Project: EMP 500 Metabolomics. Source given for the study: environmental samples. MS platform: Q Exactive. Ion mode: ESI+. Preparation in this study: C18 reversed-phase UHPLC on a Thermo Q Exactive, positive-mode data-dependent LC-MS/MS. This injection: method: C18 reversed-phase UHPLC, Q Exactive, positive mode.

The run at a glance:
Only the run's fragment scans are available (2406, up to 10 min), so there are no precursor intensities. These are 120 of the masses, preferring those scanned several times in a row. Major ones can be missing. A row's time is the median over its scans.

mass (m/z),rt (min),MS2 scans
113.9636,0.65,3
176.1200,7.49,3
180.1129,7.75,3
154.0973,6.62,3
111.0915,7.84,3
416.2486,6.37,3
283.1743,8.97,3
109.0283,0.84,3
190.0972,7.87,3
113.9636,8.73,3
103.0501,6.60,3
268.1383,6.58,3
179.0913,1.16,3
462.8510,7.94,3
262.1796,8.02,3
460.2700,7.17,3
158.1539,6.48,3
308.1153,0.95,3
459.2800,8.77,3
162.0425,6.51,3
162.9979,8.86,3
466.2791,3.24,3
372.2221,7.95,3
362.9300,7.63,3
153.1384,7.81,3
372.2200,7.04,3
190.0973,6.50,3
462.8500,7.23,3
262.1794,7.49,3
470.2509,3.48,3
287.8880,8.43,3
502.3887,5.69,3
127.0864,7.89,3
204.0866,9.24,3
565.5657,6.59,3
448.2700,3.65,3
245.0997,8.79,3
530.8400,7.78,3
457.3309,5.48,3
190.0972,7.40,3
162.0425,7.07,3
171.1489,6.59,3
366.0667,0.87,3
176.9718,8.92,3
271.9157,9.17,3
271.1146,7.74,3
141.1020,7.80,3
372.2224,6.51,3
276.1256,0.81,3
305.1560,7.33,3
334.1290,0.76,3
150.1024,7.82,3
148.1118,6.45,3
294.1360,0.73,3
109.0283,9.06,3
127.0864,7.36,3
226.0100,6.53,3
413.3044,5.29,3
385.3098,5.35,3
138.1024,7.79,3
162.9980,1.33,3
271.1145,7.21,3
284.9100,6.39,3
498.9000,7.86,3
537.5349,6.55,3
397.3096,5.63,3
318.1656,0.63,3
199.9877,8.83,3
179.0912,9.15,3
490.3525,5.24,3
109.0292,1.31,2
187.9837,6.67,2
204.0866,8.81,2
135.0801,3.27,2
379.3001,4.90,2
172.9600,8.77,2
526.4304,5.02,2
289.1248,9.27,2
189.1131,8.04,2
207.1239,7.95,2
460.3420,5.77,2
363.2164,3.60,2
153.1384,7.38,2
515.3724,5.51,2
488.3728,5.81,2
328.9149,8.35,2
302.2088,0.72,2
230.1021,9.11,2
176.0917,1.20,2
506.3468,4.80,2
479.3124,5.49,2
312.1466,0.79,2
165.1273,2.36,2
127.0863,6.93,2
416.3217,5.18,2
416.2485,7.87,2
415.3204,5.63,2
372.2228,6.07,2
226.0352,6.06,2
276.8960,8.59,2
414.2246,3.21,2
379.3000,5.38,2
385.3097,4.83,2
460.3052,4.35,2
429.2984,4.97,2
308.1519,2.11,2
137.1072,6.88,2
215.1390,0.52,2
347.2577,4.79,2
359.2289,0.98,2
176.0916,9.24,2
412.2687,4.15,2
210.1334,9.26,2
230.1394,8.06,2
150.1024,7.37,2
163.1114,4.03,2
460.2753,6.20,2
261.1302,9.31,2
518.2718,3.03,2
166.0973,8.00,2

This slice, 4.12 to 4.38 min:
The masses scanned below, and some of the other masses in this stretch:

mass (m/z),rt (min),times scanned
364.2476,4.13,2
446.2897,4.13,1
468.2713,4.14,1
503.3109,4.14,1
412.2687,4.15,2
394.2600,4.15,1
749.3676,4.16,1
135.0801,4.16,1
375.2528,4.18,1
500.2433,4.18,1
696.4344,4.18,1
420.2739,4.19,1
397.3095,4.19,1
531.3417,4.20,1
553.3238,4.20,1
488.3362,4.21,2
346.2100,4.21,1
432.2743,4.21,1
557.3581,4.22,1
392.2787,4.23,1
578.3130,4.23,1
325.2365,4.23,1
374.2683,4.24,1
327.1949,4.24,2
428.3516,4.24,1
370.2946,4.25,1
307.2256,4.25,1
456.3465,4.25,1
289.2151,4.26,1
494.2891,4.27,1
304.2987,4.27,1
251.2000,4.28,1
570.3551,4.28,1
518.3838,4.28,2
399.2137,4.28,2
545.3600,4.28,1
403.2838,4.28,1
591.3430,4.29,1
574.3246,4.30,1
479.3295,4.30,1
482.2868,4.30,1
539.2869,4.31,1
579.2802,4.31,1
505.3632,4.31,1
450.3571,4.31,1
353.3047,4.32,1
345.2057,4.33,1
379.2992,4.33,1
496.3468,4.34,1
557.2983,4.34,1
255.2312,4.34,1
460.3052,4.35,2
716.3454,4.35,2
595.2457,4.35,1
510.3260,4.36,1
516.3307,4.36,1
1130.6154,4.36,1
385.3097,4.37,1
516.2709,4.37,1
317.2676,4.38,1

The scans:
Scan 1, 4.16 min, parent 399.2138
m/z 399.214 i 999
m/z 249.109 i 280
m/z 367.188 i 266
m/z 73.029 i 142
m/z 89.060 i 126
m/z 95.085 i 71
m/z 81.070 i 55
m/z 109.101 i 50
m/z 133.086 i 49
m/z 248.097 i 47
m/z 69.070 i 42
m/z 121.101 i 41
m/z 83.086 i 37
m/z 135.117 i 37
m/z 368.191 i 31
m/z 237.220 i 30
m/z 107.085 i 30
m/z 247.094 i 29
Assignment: C22H32NaO5+; most likely C22H32O5 as [M+Na]+. No structure assigned.
Fragment ions:
- 69.070 = C5H9+
- 73.029 = C3H5O2+
- 81.070 = C6H9+
- 83.086 = C6H11+
- 95.085 = C7H11+
- 107.085 = C8H11+
- 109.101 = C8H13+
- 121.101 = C9H13+
- 135.117 = C10H15+
- 237.220 = C16H29O+
- 247.094 = C12H16NaO4+
- 249.109 = C12H18NaO4+
- 367.188 = C21H28NaO4+ (loss of CH4O)
- 399.214 = C22H32NaO5+ (precursor)

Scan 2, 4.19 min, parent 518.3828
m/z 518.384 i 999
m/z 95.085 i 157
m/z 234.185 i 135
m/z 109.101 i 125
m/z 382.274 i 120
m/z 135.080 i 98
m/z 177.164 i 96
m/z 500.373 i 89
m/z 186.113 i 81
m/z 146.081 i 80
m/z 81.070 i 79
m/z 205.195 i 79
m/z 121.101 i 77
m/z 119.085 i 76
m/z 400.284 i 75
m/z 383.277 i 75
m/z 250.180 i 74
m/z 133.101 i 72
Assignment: The ion is C31H52NO5+.
Fragment ions:
- 81.070 = C6H9+
- 95.085 = C7H11+
- 109.101 = C8H13+
- 119.085 = C9H11+
- 121.101 = C9H13+
- 133.101 = C10H13+
- 135.080 = C9H11O+
- 146.081 = C6H12NO3+
- 177.164 = C13H21+
- 186.113 = C9H16NO3+
- 205.195 = C15H25+
- 234.185 = C15H24NO+
- 250.180 = C15H24NO2+
- 400.284 = C25H38NO3+
- 500.373 = C31H50NO4+ (loss of H2O)
- 518.384 = C31H52NO5+ (precursor)

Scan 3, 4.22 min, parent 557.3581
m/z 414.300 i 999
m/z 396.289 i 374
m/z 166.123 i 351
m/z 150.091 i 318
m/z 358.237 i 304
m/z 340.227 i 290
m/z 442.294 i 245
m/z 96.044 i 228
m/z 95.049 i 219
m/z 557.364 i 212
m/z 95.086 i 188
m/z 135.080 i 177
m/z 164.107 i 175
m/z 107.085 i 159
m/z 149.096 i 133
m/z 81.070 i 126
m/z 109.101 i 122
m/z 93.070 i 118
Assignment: C32H49N2O6+; most likely C32H48N2O6 as [M+H]+. No structure assigned.
Fragment ions:
- 81.070 = C6H9+
- 93.070 = C7H9+
- 95.049 = C6H7O+
- 95.086 = C7H11+
- 96.044 = C5H6NO+
- 107.085 = C8H11+
- 109.101 = C8H13+
- 135.080 = C9H11O+
- 149.096 = C10H13O+
- 150.091 = C9H12NO+
- 164.107 = C10H14NO+
- 166.123 = C10H16NO+
- 340.227 = C22H30NO2+
- 358.237 = C22H32NO3+
- 396.289 = C26H38NO2+
- 414.300 = C26H40NO3+
- 442.294 = C27H40NO4+
- 557.364 = C32H49N2O6+ (precursor)

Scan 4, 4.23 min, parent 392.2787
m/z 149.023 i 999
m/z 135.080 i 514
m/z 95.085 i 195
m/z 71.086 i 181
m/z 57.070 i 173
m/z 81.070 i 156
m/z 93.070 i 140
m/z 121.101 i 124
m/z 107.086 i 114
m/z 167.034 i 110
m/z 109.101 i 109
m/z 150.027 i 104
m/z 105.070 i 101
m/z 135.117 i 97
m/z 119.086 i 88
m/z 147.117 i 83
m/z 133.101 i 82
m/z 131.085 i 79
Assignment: The ion is C23H38NO4+.
Fragment ions:
- 57.070 = C4H9+
- 71.086 = C5H11+
- 81.070 = C6H9+
- 93.070 = C7H9+
- 95.085 = C7H11+
- 105.070 = C8H9+
- 107.086 = C8H11+
- 109.101 = C8H13+
- 119.086 = C9H11+
- 121.101 = C9H13+
- 131.085 = C10H11+
- 133.101 = C10H13+
- 135.080 = C9H11O+
- 135.117 = C10H15+
- 147.117 = C11H15+
- 149.023 = C8H5O3+
- 167.034 = C8H7O4+

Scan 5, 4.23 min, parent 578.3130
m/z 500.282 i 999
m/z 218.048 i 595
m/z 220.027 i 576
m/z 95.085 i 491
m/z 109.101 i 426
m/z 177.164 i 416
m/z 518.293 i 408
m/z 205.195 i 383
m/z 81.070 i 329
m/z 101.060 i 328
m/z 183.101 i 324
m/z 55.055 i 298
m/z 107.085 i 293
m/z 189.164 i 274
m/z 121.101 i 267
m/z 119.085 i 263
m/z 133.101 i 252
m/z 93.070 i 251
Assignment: Mass differences fit C2H4O2 to 518.293. Formula candidates: C31H48NO7S+ 0.72. If right, neutral C31H47NO7S, [M+H]+. Under C31H48NO7S+: peaks explained: 518.293 C29H44NO5S+, 500.282 C29H42NO4S+, 220.027 C7H10NO5S+, 218.048 C8H12NO4S+, 205.195 C15H25+, 189.164 C14H21+, 183.101 C10H15O3+, 177.164 C13H21+, 133.101 C10H13+, 121.101 C9H13+, 119.085 C9H11+, 109.101 C8H13+, 107.085 C8H11+, 101.060 C5H9O2+, 95.085 C7H11+, 93.070 C7H9+, 81.070 C6H9+, 55.055 C4H7+. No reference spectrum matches.

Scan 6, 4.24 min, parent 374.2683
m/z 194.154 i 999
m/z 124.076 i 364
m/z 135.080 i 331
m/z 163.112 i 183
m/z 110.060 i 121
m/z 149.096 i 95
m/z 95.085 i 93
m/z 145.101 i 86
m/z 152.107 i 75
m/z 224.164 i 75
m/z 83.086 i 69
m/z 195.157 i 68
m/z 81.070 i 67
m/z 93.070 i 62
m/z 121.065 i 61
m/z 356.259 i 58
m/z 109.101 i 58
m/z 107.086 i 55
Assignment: C23H36NO3+; most likely C23H35NO3 as [M+H]+. No structure assigned.
Fragment ions:
- 81.070 = C6H9+
- 83.086 = C6H11+
- 93.070 = C7H9+
- 95.085 = C7H11+
- 107.086 = C8H11+
- 109.101 = C8H13+
- 110.060 = C6H8NO+
- 121.065 = C8H9O+
- 124.076 = C7H10NO+
- 135.080 = C9H11O+
- 145.101 = C11H13+
- 149.096 = C10H13O+
- 152.107 = C9H14NO+
- 163.112 = C11H15O+
- 194.154 = C12H20NO+
- 224.164 = C13H22NO2+
- 356.259 = C23H34NO2+ (loss of H2O)

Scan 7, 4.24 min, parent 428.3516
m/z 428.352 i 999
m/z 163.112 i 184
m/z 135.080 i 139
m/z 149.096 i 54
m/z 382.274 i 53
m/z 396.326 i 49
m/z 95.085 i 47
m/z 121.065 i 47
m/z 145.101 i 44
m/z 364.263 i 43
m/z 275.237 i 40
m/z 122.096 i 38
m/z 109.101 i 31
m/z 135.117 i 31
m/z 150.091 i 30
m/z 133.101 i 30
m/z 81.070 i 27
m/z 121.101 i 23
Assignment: Ion formula probably C28H46NO2+.
Fragment ions:
- 81.070 = C6H9+
- 95.085 = C7H11+
- 109.101 = C8H13+
- 121.065 = C8H9O+
- 121.101 = C9H13+
- 122.096 = C8H12N+
- 133.101 = C10H13+
- 135.080 = C9H11O+
- 135.117 = C10H15+
- 145.101 = C11H13+
- 149.096 = C10H13O+
- 150.091 = C9H12NO+
- 163.112 = C11H15O+
- 275.237 = C19H31O+
- 396.326 = C27H42NO+ (loss of CH4O)
- 428.352 = C28H46NO2+ (precursor)

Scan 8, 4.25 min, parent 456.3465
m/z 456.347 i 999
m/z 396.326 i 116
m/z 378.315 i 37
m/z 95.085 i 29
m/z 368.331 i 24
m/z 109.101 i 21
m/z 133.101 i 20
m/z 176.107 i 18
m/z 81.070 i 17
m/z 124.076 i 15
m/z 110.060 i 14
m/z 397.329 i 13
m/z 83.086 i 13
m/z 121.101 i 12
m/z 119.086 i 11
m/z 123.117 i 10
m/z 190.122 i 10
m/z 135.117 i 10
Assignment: C29H46NO3+; most likely C29H45NO3 as [M+H]+. No structure assigned.
Fragment ions:
- 81.070 = C6H9+
- 83.086 = C6H11+
- 95.085 = C7H11+
- 109.101 = C8H13+
- 110.060 = C6H8NO+
- 119.086 = C9H11+
- 121.101 = C9H13+
- 123.117 = C9H15+
- 124.076 = C7H10NO+
- 133.101 = C10H13+
- 135.117 = C10H15+
- 176.107 = C11H14NO+
- 190.122 = C12H16NO+
- 368.331 = C26H42N+ (loss of C3H4O3)
- 378.315 = C27H40N+ (loss of C2H6O3)
- 396.326 = C27H42NO+ (loss of C2H4O2)
- 456.347 = C29H46NO3+ (precursor)

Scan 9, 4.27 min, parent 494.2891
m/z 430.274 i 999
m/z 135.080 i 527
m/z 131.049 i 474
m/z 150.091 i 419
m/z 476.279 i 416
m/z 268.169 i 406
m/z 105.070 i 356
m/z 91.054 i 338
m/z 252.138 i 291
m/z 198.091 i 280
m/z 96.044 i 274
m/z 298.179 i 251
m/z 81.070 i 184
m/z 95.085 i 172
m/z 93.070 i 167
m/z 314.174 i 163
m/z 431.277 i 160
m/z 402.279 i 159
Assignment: The ion is C30H40NO5+.
Fragment ions:
- 81.070 = C6H9+
- 91.054 = C7H7+
- 93.070 = C7H9+
- 95.085 = C7H11+
- 96.044 = C5H6NO+
- 105.070 = C8H9+
- 131.049 = C9H7O+
- 135.080 = C9H11O+
- 150.091 = C9H12NO+
- 198.091 = C13H12NO+
- 252.138 = C17H18NO+
- 268.169 = C18H22NO+
- 298.179 = C19H24NO2+
- 314.174 = C19H24NO3+
- 402.279 = C28H36NO+ (loss of C2H4O4)
- 430.274 = C29H36NO2+ (loss of CH2O2 + H2O)
- 476.279 = C30H38NO4+ (loss of H2O)

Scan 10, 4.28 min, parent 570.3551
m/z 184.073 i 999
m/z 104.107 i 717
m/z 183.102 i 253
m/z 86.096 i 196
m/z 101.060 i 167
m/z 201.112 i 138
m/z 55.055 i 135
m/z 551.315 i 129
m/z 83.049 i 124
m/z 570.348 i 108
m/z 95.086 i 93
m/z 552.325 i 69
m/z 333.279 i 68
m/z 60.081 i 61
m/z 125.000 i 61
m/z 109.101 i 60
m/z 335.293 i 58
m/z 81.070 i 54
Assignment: Level 3: LPC 22:5 | C30H52NO7P | [M+H]+. The chain is known only by its carbons and double bonds.
Fragment ions:
- 55.055 = C4H7+
- 60.081 = C3H10N+
- 81.070 = C6H9+
- 83.049 = C5H7O+
- 86.096 = C5H12N+
- 95.086 = C7H11+
- 101.060 = C5H9O2+
- 104.107 = C5H14NO+
- 109.101 = C8H13+
- 125.000 = C2H6O4P+
- 183.102 = C10H15O3+
- 184.073 = C5H15NO4P+
- 201.112 = C10H17O4+
- 333.279 = C22H37O2+

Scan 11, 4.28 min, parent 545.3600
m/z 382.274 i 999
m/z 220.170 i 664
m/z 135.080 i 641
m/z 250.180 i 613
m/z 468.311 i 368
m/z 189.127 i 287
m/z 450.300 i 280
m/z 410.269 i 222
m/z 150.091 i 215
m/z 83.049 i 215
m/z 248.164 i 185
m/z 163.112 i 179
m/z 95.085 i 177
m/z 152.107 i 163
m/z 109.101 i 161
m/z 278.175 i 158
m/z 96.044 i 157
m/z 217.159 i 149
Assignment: By mass alone: 163.112 C11H15O+, 152.107 C9H14NO+, 150.091 C9H12NO+, 135.080 C9H11O+, 109.101 C8H13+, 96.044 C5H6NO+, 95.085 C7H11+, 83.049 C5H7O+. Formula: undetermined. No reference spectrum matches.

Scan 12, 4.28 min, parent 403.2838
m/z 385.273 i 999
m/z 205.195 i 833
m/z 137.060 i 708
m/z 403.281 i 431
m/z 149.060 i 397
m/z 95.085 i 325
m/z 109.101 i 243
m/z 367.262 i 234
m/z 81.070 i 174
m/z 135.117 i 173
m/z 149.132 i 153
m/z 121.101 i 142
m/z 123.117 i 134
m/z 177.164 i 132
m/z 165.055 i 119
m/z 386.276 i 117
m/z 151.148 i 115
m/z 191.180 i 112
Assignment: The ion is C25H39O4+.
Fragment ions:
- 81.070 = C6H9+
- 95.085 = C7H11+
- 109.101 = C8H13+
- 121.101 = C9H13+
- 123.117 = C9H15+
- 135.117 = C10H15+
- 137.060 = C8H9O2+
- 149.060 = C9H9O2+
- 149.132 = C11H17+
- 151.148 = C11H19+
- 165.055 = C9H9O3+
- 177.164 = C13H21+
- 191.180 = C14H23+
- 205.195 = C15H25+
- 367.262 = C25H35O2+ (loss of 2 H2O)
- 385.273 = C25H37O3+ (loss of H2O)
- 403.281 = C25H39O4+ (precursor)

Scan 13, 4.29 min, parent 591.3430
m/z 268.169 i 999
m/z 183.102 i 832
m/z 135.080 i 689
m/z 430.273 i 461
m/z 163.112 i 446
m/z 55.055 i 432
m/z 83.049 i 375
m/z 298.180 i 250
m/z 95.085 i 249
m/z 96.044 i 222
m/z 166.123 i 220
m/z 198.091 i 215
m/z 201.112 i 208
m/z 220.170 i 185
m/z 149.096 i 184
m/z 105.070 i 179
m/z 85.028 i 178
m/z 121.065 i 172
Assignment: By mass alone: 166.123 C10H16NO+, 163.112 C11H15O+, 149.096 C10H13O+, 135.080 C9H11O+, 121.065 C8H9O+, 105.070 C8H9+, 96.044 C5H6NO+, 95.085 C7H11+, 85.028 C4H5O2+, 83.049 C5H7O+, 55.055 C4H7+. Formula candidates: C35H47N2O6+ 0.10. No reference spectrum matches.

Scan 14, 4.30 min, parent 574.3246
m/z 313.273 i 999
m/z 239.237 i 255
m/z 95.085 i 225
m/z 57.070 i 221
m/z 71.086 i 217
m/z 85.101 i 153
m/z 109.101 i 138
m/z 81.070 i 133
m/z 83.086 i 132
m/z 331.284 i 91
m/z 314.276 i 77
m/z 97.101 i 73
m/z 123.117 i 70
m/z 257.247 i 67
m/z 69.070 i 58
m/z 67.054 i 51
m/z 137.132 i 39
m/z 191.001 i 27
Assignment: A weak lead: SQMG 16:0, C25H48O11S, [M+NH4]+.
Fragment ions:
- 57.070 = C4H9+
- 67.054 = C5H7+
- 69.070 = C5H9+
- 71.086 = C5H11+
- 81.070 = C6H9+
- 83.086 = C6H11+
- 85.101 = C6H13+
- 95.085 = C7H11+
- 97.101 = C7H13+
- 109.101 = C8H13+
- 123.117 = C9H15+
- 239.237 = C16H31O+
- 257.247 = C16H33O2+
- 313.273 = C19H37O3+
- 331.284 = C19H39O4+

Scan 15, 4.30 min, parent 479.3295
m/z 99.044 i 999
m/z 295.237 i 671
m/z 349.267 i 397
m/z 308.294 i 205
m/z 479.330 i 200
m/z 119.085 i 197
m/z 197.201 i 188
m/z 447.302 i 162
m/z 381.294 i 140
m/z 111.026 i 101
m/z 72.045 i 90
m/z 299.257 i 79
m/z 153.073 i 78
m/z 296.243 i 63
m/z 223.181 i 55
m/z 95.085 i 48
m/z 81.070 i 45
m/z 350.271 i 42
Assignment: C27H47N2O3S+ fits the precursor's mass; [M+H]+ of C27H46N2O3S. Structure not assigned.
Fragment ions:
- 72.045 = C3H6NO+
- 81.070 = C6H9+
- 95.085 = C7H11+
- 99.044 = C5H7O2+
- 111.026 = C6H7S+
- 119.085 = C9H11+
- 153.073 = C9H13S+
- 197.201 = C12H25N2+
- 223.181 = C13H23N2O+
- 295.237 = C17H31N2O2+
- 299.257 = C18H35O3+
- 308.294 = C20H38NO+
- 349.267 = C21H37N2S+
- 381.294 = C22H41N2OS+ (loss of C5H6O2)
- 447.302 = C26H43N2O2S+ (loss of CH4O)
- 479.330 = C27H47N2O3S+ (precursor)

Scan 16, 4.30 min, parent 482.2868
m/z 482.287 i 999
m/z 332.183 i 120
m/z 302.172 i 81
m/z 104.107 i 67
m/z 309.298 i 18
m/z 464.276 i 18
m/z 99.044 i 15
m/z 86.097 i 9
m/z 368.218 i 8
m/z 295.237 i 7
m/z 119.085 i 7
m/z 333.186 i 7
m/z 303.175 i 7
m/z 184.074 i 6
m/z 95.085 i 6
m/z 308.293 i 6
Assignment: The ion is C27H41NNaO5+. Another ion of the same compound would help confirm this.
Fragment ions:
- 86.097 = C5H12N+
- 95.085 = C7H11+
- 99.044 = C5H7O2+
- 104.107 = C5H14NO+
- 119.085 = C9H11+
- 302.172 = C16H25NNaO3+
- 332.183 = C17H27NNaO4+
- 368.218 = C21H31NNaO3+
- 464.276 = C27H39NNaO4+ (loss of H2O)
- 482.287 = C27H41NNaO5+ (precursor)

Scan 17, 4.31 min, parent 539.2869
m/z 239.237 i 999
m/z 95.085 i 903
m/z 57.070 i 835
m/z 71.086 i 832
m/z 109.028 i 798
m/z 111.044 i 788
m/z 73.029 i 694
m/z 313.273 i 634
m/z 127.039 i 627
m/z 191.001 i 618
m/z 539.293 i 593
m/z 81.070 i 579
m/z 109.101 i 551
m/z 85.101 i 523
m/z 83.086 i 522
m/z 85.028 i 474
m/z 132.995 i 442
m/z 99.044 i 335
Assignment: Elutes with scan 14, and together they fit one molecule, C25H48O11S, as [M+NH4]+ there and [M+H-H2O]+ here. From this scan alone: By mass alone: 127.039 C6H7O3+, 111.044 C6H7O2+, 109.101 C8H13+, 109.028 C6H5O2+, 99.044 C5H7O2+, 95.085 C7H11+, 85.101 C6H13+, 85.028 C4H5O2+, 83.086 C6H11+, 81.070 C6H9+, 73.029 C3H5O2+, 71.086 C5H11+, 57.070 C4H9+. Formula: undetermined. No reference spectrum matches.

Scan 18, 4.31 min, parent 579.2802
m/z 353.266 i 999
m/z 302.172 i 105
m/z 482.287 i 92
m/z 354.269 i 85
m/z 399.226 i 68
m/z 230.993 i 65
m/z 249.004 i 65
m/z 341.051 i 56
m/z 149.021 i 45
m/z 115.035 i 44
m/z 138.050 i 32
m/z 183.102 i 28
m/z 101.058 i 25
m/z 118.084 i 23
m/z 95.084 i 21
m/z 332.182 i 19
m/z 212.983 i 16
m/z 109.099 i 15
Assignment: Elutes with scan 14, and the two masses fit one molecule, C25H48O11S, as [M+NH4]+ there and [M+Na]+ here. Likely the lipid SQMG 16:0 (C25H48O11S, [M+Na]+).
Fragment ions:
- 341.051 = C9H18NaO10S+
- 353.266 = C19H38NaO4+

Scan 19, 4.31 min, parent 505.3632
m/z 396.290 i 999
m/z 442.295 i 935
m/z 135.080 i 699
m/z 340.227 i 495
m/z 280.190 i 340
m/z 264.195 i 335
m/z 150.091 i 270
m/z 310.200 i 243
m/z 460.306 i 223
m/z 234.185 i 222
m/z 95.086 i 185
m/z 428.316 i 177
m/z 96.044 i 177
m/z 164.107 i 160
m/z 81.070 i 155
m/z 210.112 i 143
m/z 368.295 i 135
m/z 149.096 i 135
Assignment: The ion is C29H49N2O5+. Another ion of the same compound would help confirm this.
Fragment ions:
- 81.070 = C6H9+
- 95.086 = C7H11+
- 96.044 = C5H6NO+
- 135.080 = C9H11O+
- 149.096 = C10H13O+
- 150.091 = C9H12NO+
- 164.107 = C10H14NO+
- 210.112 = C11H16NO3+
- 234.185 = C15H24NO+
- 264.195 = C16H26NO2+
- 280.190 = C16H26NO3+
- 310.200 = C17H28NO4+
- 368.295 = C25H38NO+
- 396.290 = C26H38NO2+
- 428.316 = C27H42NO3+ (loss of C2H7NO2)
- 442.295 = C27H40NO4+
- 460.306 = C27H42NO5+ (loss of C2H7N)

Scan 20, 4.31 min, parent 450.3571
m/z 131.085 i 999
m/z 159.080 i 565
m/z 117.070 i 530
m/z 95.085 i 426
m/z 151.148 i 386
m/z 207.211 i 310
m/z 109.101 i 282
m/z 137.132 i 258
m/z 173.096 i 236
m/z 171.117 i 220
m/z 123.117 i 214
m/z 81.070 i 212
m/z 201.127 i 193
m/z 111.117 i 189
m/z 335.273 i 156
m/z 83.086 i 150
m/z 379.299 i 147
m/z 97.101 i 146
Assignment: The ion is C27H48NO4+.
Fragment ions:
- 81.070 = C6H9+
- 83.086 = C6H11+
- 95.085 = C7H11+
- 97.101 = C7H13+
- 109.101 = C8H13+
- 111.117 = C8H15+
- 117.070 = C9H9+
- 123.117 = C9H15+
- 131.085 = C10H11+
- 137.132 = C10H17+
- 151.148 = C11H19+
- 159.080 = C11H11O+
- 171.117 = C13H15+
- 173.096 = C12H13O+
- 201.127 = C14H17O+
- 207.211 = C15H27+
- 335.273 = C25H35+
- 379.299 = C27H39O+

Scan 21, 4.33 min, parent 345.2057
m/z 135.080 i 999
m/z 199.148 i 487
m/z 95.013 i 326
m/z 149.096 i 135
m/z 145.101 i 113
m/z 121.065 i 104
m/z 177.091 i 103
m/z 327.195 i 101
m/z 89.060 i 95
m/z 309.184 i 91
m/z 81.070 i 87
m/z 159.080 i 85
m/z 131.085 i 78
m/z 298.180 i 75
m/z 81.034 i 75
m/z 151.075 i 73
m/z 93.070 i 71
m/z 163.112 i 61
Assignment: The ion is C21H29O4+.
Fragment ions:
- 81.034 = C5H5O+
- 81.070 = C6H9+
- 93.070 = C7H9+
- 95.013 = C5H3O2+
- 121.065 = C8H9O+
- 131.085 = C10H11+
- 135.080 = C9H11O+
- 145.101 = C11H13+
- 149.096 = C10H13O+
- 151.075 = C9H11O2+
- 159.080 = C11H11O+
- 163.112 = C11H15O+
- 177.091 = C11H13O2+
- 199.148 = C15H19+
- 309.184 = C21H25O2+ (loss of 2 H2O)
- 327.195 = C21H27O3+ (loss of H2O)

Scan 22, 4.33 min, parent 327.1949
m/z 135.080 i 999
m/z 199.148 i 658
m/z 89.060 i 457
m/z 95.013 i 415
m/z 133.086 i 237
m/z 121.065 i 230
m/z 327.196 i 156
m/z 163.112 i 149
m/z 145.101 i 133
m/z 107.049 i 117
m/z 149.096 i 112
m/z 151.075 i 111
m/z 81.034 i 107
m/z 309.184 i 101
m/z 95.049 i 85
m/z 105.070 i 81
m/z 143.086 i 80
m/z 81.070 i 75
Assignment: The ion is C21H27O3+.
Fragment ions:
- 81.034 = C5H5O+
- 81.070 = C6H9+
- 95.013 = C5H3O2+
- 95.049 = C6H7O+
- 105.070 = C8H9+
- 107.049 = C7H7O+
- 121.065 = C8H9O+
- 135.080 = C9H11O+
- 143.086 = C11H11+
- 145.101 = C11H13+
- 149.096 = C10H13O+
- 151.075 = C9H11O2+
- 163.112 = C11H15O+
- 199.148 = C15H19+
- 309.184 = C21H25O2+ (loss of H2O)
- 327.196 = C21H27O3+ (precursor)

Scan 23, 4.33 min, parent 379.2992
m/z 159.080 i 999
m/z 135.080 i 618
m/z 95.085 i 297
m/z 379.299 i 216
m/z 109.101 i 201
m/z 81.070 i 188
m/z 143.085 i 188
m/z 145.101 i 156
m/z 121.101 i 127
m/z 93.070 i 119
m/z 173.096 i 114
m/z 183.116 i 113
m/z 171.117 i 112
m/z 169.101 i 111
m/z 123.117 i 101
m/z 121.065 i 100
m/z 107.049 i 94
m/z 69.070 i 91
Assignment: Ion formula probably C27H39O+.
Fragment ions:
- 69.070 = C5H9+
- 81.070 = C6H9+
- 93.070 = C7H9+
- 95.085 = C7H11+
- 107.049 = C7H7O+
- 109.101 = C8H13+
- 121.065 = C8H9O+
- 121.101 = C9H13+
- 123.117 = C9H15+
- 135.080 = C9H11O+
- 143.085 = C11H11+
- 145.101 = C11H13+
- 159.080 = C11H11O+
- 169.101 = C13H13+
- 171.117 = C13H15+
- 173.096 = C12H13O+
- 183.116 = C14H15+
- 379.299 = C27H39O+ (precursor)

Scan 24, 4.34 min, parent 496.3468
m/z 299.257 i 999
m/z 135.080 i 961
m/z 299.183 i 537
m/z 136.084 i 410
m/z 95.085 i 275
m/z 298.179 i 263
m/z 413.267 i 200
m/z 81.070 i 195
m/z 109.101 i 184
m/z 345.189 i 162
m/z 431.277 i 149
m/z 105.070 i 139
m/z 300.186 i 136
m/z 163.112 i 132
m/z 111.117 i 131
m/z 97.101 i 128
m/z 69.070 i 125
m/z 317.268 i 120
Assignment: By mass alone: 163.112 C11H15O+, 135.080 C9H11O+, 111.117 C8H15+, 109.101 C8H13+, 105.070 C8H9+, 97.101 C7H13+, 95.085 C7H11+, 81.070 C6H9+, 69.070 C5H9+. Formula: undetermined. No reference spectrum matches.

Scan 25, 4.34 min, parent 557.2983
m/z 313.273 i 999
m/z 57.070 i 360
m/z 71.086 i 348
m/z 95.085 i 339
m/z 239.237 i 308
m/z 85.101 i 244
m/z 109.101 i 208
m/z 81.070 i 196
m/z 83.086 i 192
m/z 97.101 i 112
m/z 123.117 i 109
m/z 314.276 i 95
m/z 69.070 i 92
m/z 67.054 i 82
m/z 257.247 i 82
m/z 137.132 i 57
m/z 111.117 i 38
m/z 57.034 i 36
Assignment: Appears at about the same time as scan 18, and the two masses fit one molecule, C25H48O11S, as [M+Na]+ there and [M+H]+ here. Likely the lipid SQMG 16:0 (C25H48O11S, [M+H]+).
Fragment ions:
- 57.070 = C4H9+
- 67.054 = C5H7+
- 69.070 = C5H9+
- 71.086 = C5H11+
- 81.070 = C6H9+
- 83.086 = C6H11+
- 85.101 = C6H13+
- 95.085 = C7H11+
- 97.101 = C7H13+
- 109.101 = C8H13+
- 123.117 = C9H15+
- 137.132 = C10H17+
- 239.237 = C16H31O+
- 257.247 = C16H33O2+
- 313.273 = C19H37O3+

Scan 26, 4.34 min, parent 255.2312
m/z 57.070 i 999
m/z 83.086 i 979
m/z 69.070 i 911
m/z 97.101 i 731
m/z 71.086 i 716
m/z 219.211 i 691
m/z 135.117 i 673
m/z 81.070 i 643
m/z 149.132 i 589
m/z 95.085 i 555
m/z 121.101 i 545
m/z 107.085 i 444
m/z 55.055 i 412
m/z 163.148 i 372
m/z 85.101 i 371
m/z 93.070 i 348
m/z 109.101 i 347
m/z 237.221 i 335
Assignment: The ion is C16H31O2+. Likely class: Fatty Acyls.
Fragment ions:
- 55.055 = C4H7+
- 57.070 = C4H9+
- 69.070 = C5H9+
- 71.086 = C5H11+
- 81.070 = C6H9+
- 83.086 = C6H11+
- 85.101 = C6H13+
- 93.070 = C7H9+
- 95.085 = C7H11+
- 97.101 = C7H13+
- 107.085 = C8H11+
- 109.101 = C8H13+
- 121.101 = C9H13+
- 135.117 = C10H15+
- 219.211 = C16H27+ (loss of 2 H2O)
- 237.221 = C16H29O+ (loss of H2O)

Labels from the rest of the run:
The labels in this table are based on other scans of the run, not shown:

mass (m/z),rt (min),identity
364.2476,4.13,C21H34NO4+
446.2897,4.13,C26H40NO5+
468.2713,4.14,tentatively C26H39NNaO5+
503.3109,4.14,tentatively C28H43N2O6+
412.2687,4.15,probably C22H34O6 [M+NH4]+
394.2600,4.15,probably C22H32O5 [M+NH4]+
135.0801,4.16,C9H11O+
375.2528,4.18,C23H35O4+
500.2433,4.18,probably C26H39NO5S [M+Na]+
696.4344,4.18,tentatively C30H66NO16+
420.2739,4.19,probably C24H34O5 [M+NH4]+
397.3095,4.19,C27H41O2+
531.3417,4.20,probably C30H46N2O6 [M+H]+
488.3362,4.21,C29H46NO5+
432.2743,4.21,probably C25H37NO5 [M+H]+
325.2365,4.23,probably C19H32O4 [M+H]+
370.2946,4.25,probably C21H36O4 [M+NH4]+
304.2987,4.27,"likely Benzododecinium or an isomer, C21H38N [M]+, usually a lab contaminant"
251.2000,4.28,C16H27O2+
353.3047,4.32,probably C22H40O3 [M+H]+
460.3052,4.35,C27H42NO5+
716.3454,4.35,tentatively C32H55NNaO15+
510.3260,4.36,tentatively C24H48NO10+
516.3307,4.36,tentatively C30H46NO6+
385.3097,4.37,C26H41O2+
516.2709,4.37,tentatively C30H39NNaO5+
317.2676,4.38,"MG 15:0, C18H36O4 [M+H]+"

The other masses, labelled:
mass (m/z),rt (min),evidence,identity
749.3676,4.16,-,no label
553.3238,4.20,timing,probably [M+Na]+ of the molecule that gives 531.3417 (C30H46N2O6)
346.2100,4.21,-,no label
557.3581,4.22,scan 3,probably C32H48N2O6 [M+H]+
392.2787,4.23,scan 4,C23H38NO4+
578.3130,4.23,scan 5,no label
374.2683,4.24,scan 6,probably C23H35NO3 [M+H]+
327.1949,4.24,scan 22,C21H27O3+
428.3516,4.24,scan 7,tentatively C28H46NO2+
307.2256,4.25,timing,probably [M+H-H2O]+ of the molecule that gives 325.2365 (C19H32O4)
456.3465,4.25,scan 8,probably C29H45NO3 [M+H]+
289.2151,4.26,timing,probably [M+H-2H2O]+ of the molecule that gives 325.2365 (C19H32O4)
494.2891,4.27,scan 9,C30H40NO5+
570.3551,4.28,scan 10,"LPC 22:5, C30H52NO7P [M+H]+"
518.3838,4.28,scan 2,C31H52NO5+
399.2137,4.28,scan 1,probably C22H32O5 [M+Na]+
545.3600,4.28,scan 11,no label
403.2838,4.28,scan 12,C25H39O4+
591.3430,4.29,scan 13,no label
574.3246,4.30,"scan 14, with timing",probably [M+NH4]+ of the molecule that gives 557.2983 (likely SQMG 16:0)
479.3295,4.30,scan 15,probably C27H46N2O3S [M+H]+
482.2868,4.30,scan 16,probably C27H41NNaO5+
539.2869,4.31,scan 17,no label
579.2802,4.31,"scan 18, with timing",probably [M+Na]+ of the molecule that gives 557.2983 (likely SQMG 16:0)
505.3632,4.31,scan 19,probably C29H49N2O5+
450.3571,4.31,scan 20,C27H48NO4+
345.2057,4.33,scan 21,C21H29O4+
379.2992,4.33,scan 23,tentatively C27H39O+
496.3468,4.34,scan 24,no label
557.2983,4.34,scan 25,"likely SQMG 16:0, C25H48O11S [M+H]+"
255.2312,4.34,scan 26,C16H31O2+
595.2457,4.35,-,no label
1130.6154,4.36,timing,probably [2M+NH4]+ of the molecule that gives 557.2983 (likely SQMG 16:0)

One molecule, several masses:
- At 4.20 min, 2 masses probably come from one molecule, C30H46N2O6: 531.3417 [M+H]+ and 553.3238 [M+Na]+.
- At 4.23 min, 3 masses probably come from one molecule, C19H32O4: 325.2365 [M+H]+, 307.2256 [M+H-H2O]+ and 289.2151 [M+H-2H2O]+.
- At 4.34 min, 4 masses probably come from one molecule, likely SQMG 16:0 (C25H48O11S): 557.2983 [M+H]+, 579.2802 [M+Na]+, 574.3246 [M+NH4]+ and 1130.6154 [2M+NH4]+.